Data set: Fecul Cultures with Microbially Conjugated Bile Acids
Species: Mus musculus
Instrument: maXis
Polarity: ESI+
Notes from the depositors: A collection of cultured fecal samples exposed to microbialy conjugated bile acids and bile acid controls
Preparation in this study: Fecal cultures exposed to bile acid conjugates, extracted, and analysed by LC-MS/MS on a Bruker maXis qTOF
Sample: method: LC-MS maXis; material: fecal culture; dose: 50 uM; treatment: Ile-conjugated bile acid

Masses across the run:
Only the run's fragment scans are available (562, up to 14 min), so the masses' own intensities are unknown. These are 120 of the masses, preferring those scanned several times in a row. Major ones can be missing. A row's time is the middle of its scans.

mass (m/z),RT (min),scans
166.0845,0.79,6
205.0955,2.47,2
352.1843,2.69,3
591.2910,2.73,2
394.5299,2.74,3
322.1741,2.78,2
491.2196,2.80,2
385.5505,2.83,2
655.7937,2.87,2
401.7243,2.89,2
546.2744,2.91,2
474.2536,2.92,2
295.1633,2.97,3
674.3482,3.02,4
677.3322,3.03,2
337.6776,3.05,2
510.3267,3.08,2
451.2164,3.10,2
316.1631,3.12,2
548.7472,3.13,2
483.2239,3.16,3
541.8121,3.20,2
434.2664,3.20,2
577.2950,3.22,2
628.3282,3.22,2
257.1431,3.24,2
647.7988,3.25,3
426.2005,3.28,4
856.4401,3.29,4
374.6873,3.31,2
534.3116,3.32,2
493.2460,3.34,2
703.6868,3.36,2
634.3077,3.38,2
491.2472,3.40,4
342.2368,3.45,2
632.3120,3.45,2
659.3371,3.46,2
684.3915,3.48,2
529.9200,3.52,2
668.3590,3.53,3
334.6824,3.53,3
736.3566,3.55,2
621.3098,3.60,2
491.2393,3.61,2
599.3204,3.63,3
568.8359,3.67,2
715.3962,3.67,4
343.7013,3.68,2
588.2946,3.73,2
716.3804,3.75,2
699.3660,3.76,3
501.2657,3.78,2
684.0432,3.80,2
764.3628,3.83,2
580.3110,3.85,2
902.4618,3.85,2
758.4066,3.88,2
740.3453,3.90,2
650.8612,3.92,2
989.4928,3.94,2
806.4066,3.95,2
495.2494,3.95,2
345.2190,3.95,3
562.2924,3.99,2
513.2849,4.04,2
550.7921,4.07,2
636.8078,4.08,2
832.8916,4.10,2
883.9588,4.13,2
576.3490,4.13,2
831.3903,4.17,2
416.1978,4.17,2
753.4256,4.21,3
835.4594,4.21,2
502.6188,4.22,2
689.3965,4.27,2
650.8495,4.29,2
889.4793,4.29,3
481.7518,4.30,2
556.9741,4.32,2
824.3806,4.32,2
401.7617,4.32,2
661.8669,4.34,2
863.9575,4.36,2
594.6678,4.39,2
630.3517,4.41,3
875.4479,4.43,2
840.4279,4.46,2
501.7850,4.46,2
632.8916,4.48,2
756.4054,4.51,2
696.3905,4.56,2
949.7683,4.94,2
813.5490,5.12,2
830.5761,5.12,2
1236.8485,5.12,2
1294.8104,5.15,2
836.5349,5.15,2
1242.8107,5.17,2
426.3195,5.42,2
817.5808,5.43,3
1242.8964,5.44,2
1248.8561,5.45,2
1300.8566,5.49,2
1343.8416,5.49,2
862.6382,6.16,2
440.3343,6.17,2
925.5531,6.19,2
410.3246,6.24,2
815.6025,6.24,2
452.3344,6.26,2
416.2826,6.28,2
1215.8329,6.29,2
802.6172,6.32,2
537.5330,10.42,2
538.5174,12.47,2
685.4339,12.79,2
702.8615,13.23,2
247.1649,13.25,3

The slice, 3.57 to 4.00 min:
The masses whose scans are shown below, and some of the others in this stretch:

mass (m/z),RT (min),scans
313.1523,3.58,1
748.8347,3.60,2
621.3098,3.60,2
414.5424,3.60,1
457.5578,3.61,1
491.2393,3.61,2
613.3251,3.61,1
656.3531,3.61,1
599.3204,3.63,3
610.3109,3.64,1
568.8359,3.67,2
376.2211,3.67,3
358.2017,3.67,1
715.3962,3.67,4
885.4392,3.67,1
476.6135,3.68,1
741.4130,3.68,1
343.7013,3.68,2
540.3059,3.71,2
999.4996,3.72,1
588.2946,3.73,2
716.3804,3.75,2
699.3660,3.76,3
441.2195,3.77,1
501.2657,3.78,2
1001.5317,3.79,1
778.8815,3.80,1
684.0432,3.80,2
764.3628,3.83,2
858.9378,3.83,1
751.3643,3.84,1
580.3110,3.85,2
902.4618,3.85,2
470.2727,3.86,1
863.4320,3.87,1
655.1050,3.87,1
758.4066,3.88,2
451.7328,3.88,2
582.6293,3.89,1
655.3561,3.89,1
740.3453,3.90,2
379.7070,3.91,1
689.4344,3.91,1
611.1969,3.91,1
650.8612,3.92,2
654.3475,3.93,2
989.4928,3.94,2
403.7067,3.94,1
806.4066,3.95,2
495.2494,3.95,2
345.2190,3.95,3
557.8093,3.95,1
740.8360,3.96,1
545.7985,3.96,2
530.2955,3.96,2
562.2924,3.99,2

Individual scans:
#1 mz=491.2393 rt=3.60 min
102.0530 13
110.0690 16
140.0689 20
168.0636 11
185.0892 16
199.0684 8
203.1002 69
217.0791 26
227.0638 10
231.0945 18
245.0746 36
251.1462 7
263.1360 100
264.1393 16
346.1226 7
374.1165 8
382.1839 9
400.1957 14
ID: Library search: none. No confident formula. Small ions: 102.0530 C4H8NO2+.

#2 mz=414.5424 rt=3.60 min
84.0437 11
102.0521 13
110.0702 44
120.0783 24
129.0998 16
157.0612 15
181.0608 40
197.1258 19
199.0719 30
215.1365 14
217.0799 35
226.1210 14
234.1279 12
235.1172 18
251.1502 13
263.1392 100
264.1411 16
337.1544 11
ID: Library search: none. No confident formula. Small ions: 84.0437 C4H6NO+.

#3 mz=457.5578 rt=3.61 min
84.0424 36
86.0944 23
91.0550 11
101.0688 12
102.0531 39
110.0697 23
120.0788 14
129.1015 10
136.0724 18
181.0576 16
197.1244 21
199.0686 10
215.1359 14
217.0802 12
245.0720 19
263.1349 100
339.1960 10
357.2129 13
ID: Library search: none. No confident formula. Small ions: 129.1015 C6H13N2O+, 102.0531 C4H8NO2+, 101.0688 C4H9N2O+, 86.0944 C5H12N+.

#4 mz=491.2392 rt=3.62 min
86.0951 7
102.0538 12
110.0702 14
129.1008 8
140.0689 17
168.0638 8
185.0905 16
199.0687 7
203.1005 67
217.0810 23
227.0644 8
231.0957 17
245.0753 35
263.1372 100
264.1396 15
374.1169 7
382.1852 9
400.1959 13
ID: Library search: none. No confident formula. Small ions: 102.0538 C4H8NO2+, 86.0951 C5H12N+.

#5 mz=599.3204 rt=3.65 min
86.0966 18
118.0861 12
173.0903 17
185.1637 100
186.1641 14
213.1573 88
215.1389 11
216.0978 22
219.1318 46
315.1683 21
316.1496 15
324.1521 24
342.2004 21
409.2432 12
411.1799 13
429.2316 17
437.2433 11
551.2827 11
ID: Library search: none. No confident formula. Small ions: 118.0861 C5H12NO2+, 86.0966 C5H12N+.

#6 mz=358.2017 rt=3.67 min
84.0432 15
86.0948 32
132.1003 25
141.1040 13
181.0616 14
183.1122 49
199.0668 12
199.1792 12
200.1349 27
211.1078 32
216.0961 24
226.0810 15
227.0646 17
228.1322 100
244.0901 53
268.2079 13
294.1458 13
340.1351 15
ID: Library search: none. No confident formula. Small ions: 86.0948 C5H12N+, 84.0432 C4H6NO+.

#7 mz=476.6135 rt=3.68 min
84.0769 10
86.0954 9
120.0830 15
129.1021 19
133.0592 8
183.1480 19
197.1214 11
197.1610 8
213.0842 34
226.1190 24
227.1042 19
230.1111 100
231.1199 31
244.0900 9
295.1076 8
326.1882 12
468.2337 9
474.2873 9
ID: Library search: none. No confident formula. Small ions: 129.1021 C6H13N2O+, 86.0954 C5H12N+.

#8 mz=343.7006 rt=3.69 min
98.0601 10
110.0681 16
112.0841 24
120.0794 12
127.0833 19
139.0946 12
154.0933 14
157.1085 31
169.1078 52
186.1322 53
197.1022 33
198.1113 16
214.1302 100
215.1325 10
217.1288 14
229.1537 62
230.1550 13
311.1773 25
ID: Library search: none. No confident formula. Small ions: 120.0794 C8H10N+, 98.0601 C5H8NO+.

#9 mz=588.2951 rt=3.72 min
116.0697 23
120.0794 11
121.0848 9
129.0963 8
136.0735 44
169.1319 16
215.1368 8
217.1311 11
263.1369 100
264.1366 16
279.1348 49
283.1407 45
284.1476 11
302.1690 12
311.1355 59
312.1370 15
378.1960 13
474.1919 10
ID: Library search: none. No confident formula. Small ions: 121.0848 C5H13O3+, 120.0794 C8H10N+, 116.0697 C5H10NO2+.

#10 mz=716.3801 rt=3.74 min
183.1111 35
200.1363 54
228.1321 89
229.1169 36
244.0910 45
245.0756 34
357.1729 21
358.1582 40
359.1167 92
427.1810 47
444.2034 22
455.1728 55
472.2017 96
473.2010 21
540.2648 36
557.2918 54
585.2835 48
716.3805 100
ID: Likely formula C31H53N7O12 ([M+H]+, ion C31H54N7O12+).
Peak formulas, by exact mass:
  716.3805 precursor
  473.2010 C16H33N4O12+
  472.2017 C19H30N5O9+
  455.1728 C19H27N4O9+
  427.1810 C18H27N4O8+
  228.1321 C10H18N3O3+
  183.1111 C9H15N2O2+

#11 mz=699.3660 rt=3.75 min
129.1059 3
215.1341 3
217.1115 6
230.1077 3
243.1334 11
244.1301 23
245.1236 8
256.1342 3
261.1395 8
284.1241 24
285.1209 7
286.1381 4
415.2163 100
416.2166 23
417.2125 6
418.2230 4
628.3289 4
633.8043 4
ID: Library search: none. Candidate ion formulas, none certain: C41H49F2N4O4+, score 0.38; C38H50F3N4O5+, score 0.32.

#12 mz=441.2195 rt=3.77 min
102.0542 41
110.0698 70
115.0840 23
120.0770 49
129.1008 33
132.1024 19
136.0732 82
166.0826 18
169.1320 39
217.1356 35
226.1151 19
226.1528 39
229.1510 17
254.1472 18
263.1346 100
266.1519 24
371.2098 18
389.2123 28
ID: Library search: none. No confident formula. Small ions: 102.0542 C4H8NO2+.

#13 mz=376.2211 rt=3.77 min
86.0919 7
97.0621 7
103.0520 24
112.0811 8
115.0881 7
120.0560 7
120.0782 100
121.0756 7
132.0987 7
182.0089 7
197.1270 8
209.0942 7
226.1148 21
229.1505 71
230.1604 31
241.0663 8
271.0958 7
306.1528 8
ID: Best ion formula, uncertain: C20H30N3O4+.

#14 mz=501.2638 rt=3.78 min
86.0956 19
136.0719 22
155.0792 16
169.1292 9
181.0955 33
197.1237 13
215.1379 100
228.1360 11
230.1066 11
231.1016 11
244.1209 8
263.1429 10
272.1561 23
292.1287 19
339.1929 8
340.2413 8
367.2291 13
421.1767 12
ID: Best ion formula, uncertain: C21H37N6O8+. This spectrum alone may not be enough to confirm it.
Peak formulas, by exact mass:
  421.1767 C18H25N6O6+
  339.1929 C11H27N6O6+
  263.1429 C8H19N6O4+
  244.1209 C5H18N5O6+
  228.1360 C15H18NO+
  215.1379 C10H19N2O3+
  197.1237 C5H17N4O4+
  181.0955 C9H13N2O2+
  155.0792 C7H11N2O2+
  86.0956 C5H12N+

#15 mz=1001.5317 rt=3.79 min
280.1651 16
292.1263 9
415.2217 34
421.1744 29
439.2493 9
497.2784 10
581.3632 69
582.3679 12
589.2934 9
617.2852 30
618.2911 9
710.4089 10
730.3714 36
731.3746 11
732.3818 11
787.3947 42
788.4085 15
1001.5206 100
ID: Likely formula C47H72N10O14 ([M+H]+, ion C47H73N10O14+). A better scan would help confirm this.
Structure candidates for C47H72N10O14 [M+H]+, most likely first:
  CC(C)CC(NC(=O)C(NC(=O)C1CCCN1C(=O)C(CCC(=O)O)NC(=O)C(CCC(N)=O)NC(=O)C(N)Cc1ccc(O)cc1)C(C)C)C(=O)NCC(=O)N1CCCC1C(=O)NC(C(=O)O)C(C)C 31%
  something else 69%

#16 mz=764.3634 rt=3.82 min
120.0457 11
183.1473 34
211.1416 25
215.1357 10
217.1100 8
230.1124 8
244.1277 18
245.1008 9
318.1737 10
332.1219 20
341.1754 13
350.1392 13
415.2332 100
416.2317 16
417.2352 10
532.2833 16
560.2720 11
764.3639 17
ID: Best ion formula, uncertain: C35H54N7O10S+.
Peak formulas, by exact mass:
  764.3639 precursor
  217.1100 C8H17N4OS+
  211.1416 C11H19N2O2+
  183.1473 C10H19N2O+
  120.0457 C4H10NOS+
Structure candidates for C35H53N7O10S [M+H]+, most likely first:
  CC(C)CC(NC(=O)C1CCCN1C(=O)C(CCS(C)=O)NC(=O)C(NC(=O)C(N)C(C)O)C(C)O)C(=O)NC(Cc1c[nH]c2ccccc12)C(=O)O (in silico) 11%
  CCC(C)C(NC(=O)C1CCCN1C(=O)C(CCS(C)=O)NC(=O)C(NC(=O)C(N)C(C)O)C(C)O)C(=O)NC(Cc1c[nH]c2ccccc12)C(=O)O (in silico) 4%
  something else 85%

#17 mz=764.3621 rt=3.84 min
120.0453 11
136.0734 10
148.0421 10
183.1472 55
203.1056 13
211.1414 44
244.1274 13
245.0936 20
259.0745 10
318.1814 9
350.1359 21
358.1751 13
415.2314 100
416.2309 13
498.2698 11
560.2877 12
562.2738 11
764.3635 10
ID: Best ion formula, uncertain: C35H54N7O10S+.
Peak formulas, by exact mass:
  764.3635 precursor
  211.1414 C11H19N2O2+
  183.1472 C10H19N2O+
  148.0421 C5H10NO2S+
Structure candidates for C35H53N7O10S [M+H]+, most likely first:
  CC(C)CC(NC(=O)C1CCCN1C(=O)C(CCS(C)=O)NC(=O)C(NC(=O)C(N)C(C)O)C(C)O)C(=O)NC(Cc1c[nH]c2ccccc12)C(=O)O (in silico) 11%
  CCC(C)C(NC(=O)C1CCCN1C(=O)C(CCS(C)=O)NC(=O)C(NC(=O)C(N)C(C)O)C(C)O)C(=O)NC(Cc1c[nH]c2ccccc12)C(=O)O (in silico) 4%
  something else 85%

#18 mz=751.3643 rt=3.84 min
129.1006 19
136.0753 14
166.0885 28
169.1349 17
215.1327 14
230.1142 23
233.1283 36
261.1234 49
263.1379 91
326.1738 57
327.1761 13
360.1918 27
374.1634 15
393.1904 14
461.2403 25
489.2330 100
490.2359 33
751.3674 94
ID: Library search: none. No confident formula. Small ions: 136.0753 C8H10NO+.

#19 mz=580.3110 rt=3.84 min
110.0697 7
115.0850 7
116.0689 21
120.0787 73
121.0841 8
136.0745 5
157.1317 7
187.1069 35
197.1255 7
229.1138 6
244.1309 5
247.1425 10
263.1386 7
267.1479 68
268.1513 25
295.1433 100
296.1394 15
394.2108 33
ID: [M+H]+ of C31H41N5O6; probably CC(NC(=O)C(NC(=O)C(Cc1ccccc1)NC(=O)C(N)Cc1ccccc1)C(C)C)C(=O)N1CCCC1C(=O)O or a near isomer. Likely class: Polypeptides.
Peak formulas, by exact mass:
  296.1394 C22H18N+
  267.1479 C17H19N2O+
  247.1425 C14H19N2O2+
  244.1309 C15H18NO2+
  197.1255 C10H17N2O2+
  187.1069 C8H15N2O3+
  157.1317 C8H17N2O+
  136.0745 C8H10NO+
  120.0787 C8H10N+
  116.0689 C5H10NO2+
  115.0850 C5H11N2O+
  110.0697 C5H8N3+

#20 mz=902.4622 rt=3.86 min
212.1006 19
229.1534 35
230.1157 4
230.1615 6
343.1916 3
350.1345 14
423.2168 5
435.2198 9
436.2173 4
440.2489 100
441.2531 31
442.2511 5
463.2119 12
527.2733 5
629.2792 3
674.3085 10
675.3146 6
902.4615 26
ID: [M+H]+ of C42H63N9O13; a weak lead is CCC(C)C(NC(=O)C1CCCN1C(=O)C(CC(N)=O)NC(=O)C1CCCN1C(=O)C(NC(=O)C(CC(=O)O)NC(=O)C(CO)NC(=O)C(N)Cc1ccccc1)C(C)CC)C(=O)O or something close to it. Likely class: Peptidomimetics.
Peak formulas, by exact mass:
  902.4615 precursor
  230.1615 C14H20N3+
  229.1534 C11H21N2O3+
  212.1006 C9H14N3O3+
Structure candidates for C42H63N9O13 [M+H]+, most likely first:
  CCC(C)C(NC(=O)C1CCCN1C(=O)C(CC(N)=O)NC(=O)C1CCCN1C(=O)C(NC(=O)C(CC(=O)O)NC(=O)C(CO)NC(=O)C(N)Cc1ccccc1)C(C)CC)C(=O)O 28%
  something else 72%

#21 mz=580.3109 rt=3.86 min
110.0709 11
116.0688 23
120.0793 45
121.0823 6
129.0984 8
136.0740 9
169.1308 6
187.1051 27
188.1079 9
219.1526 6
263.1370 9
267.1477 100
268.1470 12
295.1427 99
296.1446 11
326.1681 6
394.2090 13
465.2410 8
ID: [M+H]+ of C31H41N5O6; probably CC(NC(=O)C(NC(=O)C(Cc1ccccc1)NC(=O)C(N)Cc1ccccc1)C(C)C)C(=O)N1CCCC1C(=O)O or a near isomer. Likely class: Polypeptides.
Peak formulas, by exact mass:
  394.2090 C23H28N3O3+
  326.1681 C15H24N3O5+
  295.1427 C18H19N2O2+
  268.1470 C9H22N3O6+
  267.1477 C17H19N2O+
  263.1370 C14H19N2O3+
  187.1051 C8H15N2O3+
  136.0740 C8H10NO+
  120.0793 C8H10N+
  116.0688 C5H10NO2+
  110.0709 C5H8N3+

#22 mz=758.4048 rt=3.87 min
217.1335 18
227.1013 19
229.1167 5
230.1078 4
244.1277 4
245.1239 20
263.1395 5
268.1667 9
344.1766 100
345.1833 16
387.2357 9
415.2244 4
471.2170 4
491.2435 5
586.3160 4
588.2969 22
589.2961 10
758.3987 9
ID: Likely formula C37H55N7O10 ([M+H]+, ion C37H56N7O10+).
Peak formulas, by exact mass:
  758.3987 precursor
  268.1667 C18H22NO+
  263.1395 C19H19O+
Structure candidates for C37H55N7O10 [M+H]+, most likely first:
  CC(NC(=O)C(N)C(C)C)C(=O)N1CCCC1C(=O)NC(Cc1ccccc1)C(=O)N1CCCC1C(=O)NC(CCC(=O)O)C(=O)NC(C(=O)O)C(C)C (in silico) 22%
  something else 78%

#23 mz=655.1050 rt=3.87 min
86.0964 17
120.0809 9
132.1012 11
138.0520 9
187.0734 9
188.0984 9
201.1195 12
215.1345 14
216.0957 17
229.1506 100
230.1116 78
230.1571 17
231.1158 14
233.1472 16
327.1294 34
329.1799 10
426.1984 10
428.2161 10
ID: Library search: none. No confident formula. Small ions: 132.1012 C6H14NO2+, 86.0964 C5H12N+.

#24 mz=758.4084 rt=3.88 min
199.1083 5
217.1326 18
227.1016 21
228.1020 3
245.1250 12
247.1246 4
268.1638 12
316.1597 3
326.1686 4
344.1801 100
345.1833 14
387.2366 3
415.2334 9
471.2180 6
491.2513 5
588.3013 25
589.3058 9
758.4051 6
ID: Likely formula C37H55N7O10 ([M+H]+, ion C37H56N7O10+). Likely class: Carboxylic acids and derivatives.
Peak formulas, by exact mass:
  758.4051 precursor
  268.1638 C13H22N3O3+
  245.1250 C14H17N2O2+
  217.1326 C13H17N2O+
Structure candidates for C37H55N7O10 [M+H]+, most likely first:
  CC(NC(=O)C(N)C(C)C)C(=O)N1CCCC1C(=O)NC(Cc1ccccc1)C(=O)N1CCCC1C(=O)NC(CCC(=O)O)C(=O)NC(C(=O)O)C(C)C (in silico) 22%
  something else 78%

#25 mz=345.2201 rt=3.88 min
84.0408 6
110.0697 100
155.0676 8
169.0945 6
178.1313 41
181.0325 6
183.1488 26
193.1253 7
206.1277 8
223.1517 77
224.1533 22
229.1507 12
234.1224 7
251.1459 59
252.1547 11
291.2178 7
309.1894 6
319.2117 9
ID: Reads as magnesium adduct ion (MgC13H34N2O5Na+).

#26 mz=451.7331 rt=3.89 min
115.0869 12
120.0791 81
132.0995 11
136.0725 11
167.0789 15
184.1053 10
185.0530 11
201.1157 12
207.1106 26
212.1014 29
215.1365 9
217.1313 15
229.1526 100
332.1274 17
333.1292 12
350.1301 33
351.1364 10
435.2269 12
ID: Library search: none. No confident formula. Small ions: 120.0791 C8H10N+.

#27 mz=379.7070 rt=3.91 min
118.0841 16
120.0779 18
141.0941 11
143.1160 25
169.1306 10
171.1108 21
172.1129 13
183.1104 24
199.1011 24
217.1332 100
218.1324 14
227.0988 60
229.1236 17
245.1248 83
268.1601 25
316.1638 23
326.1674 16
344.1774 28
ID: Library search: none. No confident formula. Small ions: 118.0841 C5H12NO2+.

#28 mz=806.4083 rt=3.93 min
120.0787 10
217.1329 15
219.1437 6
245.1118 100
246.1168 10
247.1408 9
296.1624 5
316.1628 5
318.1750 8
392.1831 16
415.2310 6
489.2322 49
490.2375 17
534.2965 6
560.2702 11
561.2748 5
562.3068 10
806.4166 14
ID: [M+H]+ of C41H55N7O10; a weak lead is CC(NC(=O)C(NC(=O)C(N)Cc1ccccc1)C(C)C)C(=O)N1CCCC1C(=O)NC(Cc1ccccc1)C(=O)N1CCCC1C(=O)NC(CCC(=O)O)C(=O)O or something close to it.
Peak formulas, by exact mass:
  318.1750 C12H24N5O5+
  316.1628 C17H22N3O3+
  296.1624 C19H22NO2+
  247.1408 C14H19N2O2+
  219.1437 C8H19N4O3+
  217.1329 C13H17N2O+
  120.0787 C8H10N+

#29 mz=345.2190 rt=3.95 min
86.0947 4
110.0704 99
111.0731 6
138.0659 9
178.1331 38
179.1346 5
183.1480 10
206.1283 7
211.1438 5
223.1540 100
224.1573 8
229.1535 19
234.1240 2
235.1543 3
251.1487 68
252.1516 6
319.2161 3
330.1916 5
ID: Reads as magnesium adduct ion (MgC13H34N2O5Na+).

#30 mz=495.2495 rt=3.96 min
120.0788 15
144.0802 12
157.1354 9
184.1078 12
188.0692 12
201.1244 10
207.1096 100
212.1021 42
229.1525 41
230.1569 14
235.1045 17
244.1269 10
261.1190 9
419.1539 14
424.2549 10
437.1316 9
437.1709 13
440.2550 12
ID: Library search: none. No confident formula. Small ions: 144.0802 C10H10N+.

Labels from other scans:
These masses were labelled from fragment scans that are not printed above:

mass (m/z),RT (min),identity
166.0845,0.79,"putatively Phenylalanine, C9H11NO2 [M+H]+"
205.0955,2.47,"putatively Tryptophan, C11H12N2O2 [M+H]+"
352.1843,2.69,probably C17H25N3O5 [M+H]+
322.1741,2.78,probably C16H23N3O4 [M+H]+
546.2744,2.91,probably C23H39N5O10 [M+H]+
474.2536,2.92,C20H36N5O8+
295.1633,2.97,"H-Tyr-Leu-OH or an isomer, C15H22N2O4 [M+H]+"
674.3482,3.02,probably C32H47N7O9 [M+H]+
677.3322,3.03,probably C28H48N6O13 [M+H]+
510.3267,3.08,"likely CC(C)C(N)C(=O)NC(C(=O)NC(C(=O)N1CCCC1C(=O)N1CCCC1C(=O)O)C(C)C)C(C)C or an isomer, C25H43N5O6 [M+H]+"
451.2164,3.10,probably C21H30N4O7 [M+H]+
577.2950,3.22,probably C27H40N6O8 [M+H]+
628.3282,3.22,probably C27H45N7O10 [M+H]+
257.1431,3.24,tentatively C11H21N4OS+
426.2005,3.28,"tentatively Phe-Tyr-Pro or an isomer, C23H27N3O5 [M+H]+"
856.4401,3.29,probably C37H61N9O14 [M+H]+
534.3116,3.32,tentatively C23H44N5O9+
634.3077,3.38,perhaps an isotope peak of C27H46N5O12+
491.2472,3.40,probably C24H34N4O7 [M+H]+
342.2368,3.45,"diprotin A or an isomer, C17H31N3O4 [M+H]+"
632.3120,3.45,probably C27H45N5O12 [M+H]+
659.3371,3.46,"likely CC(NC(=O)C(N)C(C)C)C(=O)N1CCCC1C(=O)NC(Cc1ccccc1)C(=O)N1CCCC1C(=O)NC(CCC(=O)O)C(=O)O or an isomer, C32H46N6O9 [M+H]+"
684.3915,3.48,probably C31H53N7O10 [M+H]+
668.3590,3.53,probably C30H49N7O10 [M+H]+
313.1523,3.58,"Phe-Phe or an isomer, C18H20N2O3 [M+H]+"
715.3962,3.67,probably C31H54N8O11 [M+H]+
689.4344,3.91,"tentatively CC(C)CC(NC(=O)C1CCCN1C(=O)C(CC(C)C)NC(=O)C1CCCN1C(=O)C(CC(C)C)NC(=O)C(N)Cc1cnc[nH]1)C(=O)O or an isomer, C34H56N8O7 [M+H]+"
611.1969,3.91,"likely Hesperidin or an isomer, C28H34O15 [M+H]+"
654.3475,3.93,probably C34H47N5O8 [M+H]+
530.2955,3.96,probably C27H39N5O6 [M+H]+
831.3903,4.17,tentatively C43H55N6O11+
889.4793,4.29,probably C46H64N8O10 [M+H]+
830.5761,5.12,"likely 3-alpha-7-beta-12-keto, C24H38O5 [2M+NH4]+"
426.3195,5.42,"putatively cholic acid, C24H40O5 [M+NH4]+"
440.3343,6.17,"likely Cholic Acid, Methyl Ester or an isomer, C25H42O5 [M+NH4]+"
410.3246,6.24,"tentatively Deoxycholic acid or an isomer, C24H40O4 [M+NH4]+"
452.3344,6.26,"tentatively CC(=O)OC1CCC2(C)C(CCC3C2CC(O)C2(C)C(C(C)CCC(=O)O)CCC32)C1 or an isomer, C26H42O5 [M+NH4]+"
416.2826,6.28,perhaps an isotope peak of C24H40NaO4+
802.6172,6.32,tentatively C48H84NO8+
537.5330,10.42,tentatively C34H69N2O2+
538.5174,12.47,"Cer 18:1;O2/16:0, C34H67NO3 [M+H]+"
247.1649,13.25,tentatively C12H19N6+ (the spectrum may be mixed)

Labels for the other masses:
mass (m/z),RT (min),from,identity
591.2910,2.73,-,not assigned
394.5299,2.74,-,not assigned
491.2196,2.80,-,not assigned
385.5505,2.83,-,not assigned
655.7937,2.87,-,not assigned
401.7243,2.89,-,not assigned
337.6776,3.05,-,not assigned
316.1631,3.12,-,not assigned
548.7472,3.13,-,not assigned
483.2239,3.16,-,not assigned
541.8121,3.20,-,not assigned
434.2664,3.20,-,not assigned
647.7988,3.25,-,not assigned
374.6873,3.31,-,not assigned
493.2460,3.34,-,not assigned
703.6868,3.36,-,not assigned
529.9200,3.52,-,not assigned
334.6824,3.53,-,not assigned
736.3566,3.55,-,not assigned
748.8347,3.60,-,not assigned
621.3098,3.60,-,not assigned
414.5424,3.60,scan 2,not assigned
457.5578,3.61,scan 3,not assigned
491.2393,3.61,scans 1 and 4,not assigned
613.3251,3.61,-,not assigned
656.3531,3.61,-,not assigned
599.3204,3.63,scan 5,not assigned
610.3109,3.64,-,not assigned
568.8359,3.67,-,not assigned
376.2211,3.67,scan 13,tentatively C20H30N3O4+
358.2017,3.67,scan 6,not assigned
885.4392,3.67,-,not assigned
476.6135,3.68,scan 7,not assigned
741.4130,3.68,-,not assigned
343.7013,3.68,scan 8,not assigned
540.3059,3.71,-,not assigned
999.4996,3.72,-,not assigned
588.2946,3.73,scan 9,not assigned
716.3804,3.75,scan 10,probably C31H53N7O12 [M+H]+
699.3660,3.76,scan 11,not assigned
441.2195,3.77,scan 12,not assigned
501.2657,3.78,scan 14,tentatively C21H37N6O8+
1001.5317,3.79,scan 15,probably C47H72N10O14 [M+H]+
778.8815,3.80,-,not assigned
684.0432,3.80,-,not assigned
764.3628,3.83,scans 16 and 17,tentatively C35H54N7O10S+
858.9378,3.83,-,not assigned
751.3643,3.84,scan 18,not assigned
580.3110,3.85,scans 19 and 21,"likely CC(NC(=O)C(NC(=O)C(Cc1ccccc1)NC(=O)C(N)Cc1ccccc1)C(C)C)C(=O)N1CCCC1C(=O)O or an isomer, C31H41N5O6 [M+H]+"
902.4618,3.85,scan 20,"tentatively CCC(C)C(NC(=O)C1CCCN1C(=O)C(CC(N)=O)NC(=O)C1CCCN1C(=O)C(NC(=O)C(CC(=O)O)NC(=O)C(CO)NC(=O)C(N)Cc1ccccc1)C(C)CC)C(=O)O or an isomer, C42H63N9O13 [M+H]+"
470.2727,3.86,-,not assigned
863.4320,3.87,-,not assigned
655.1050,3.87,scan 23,not assigned
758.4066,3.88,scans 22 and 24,probably C37H55N7O10 [M+H]+
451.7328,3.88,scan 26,not assigned
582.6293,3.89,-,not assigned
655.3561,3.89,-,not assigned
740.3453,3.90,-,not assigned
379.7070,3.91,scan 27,not assigned
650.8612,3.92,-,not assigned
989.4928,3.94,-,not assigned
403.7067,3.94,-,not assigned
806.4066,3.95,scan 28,"tentatively CC(NC(=O)C(NC(=O)C(N)Cc1ccccc1)C(C)C)C(=O)N1CCCC1C(=O)NC(Cc1ccccc1)C(=O)N1CCCC1C(=O)NC(CCC(=O)O)C(=O)O or an isomer, C41H55N7O10 [M+H]+"
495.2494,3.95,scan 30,not assigned
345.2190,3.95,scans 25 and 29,probably a magnesium adduct ion
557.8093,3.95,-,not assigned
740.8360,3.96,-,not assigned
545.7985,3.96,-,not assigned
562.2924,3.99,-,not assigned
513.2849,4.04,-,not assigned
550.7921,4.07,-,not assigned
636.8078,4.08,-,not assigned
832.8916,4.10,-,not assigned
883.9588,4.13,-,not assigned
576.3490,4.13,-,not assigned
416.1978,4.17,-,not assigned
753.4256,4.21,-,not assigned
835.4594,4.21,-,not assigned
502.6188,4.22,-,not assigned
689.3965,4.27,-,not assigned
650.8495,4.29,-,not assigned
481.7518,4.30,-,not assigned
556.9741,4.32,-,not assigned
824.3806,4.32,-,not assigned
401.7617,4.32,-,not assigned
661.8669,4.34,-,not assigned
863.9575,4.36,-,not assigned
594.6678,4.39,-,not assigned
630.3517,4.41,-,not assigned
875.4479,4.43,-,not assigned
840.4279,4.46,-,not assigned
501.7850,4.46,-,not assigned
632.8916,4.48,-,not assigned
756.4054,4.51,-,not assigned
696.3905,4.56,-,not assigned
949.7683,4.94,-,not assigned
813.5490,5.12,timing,probably [2M+H]+ of the molecule that gives 830.5761 (likely 3-alpha-7-beta-12-keto)
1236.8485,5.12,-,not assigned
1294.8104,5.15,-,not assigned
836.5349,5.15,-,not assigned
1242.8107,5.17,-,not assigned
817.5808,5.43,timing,probably [2M+H]+ of the molecule that gives 426.3195 (putatively cholic acid)
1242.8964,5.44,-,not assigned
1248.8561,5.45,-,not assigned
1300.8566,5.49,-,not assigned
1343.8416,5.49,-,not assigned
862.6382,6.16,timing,"probably [2M+NH4]+ of the molecule that gives 440.3343 (likely Cholic Acid, Methyl Ester or an isomer)"
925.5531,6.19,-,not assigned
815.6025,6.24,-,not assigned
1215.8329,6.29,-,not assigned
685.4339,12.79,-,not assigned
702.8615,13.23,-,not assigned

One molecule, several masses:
- At 5.12 min, 2 masses probably come from one molecule, likely 3-alpha-7-beta-12-keto (C24H38O5): 830.5761 [2M+NH4]+ and 813.5490 [2M+H]+.
- At 5.42 min, 2 masses probably come from one molecule, putatively cholic acid (C24H40O5): 426.3195 [M+NH4]+ and 817.5808 [2M+H]+.
- At 6.17 min, 2 masses probably come from one molecule, likely Cholic Acid, Methyl Ester or an isomer (C25H42O5): 440.3343 [M+NH4]+ and 862.6382 [2M+NH4]+.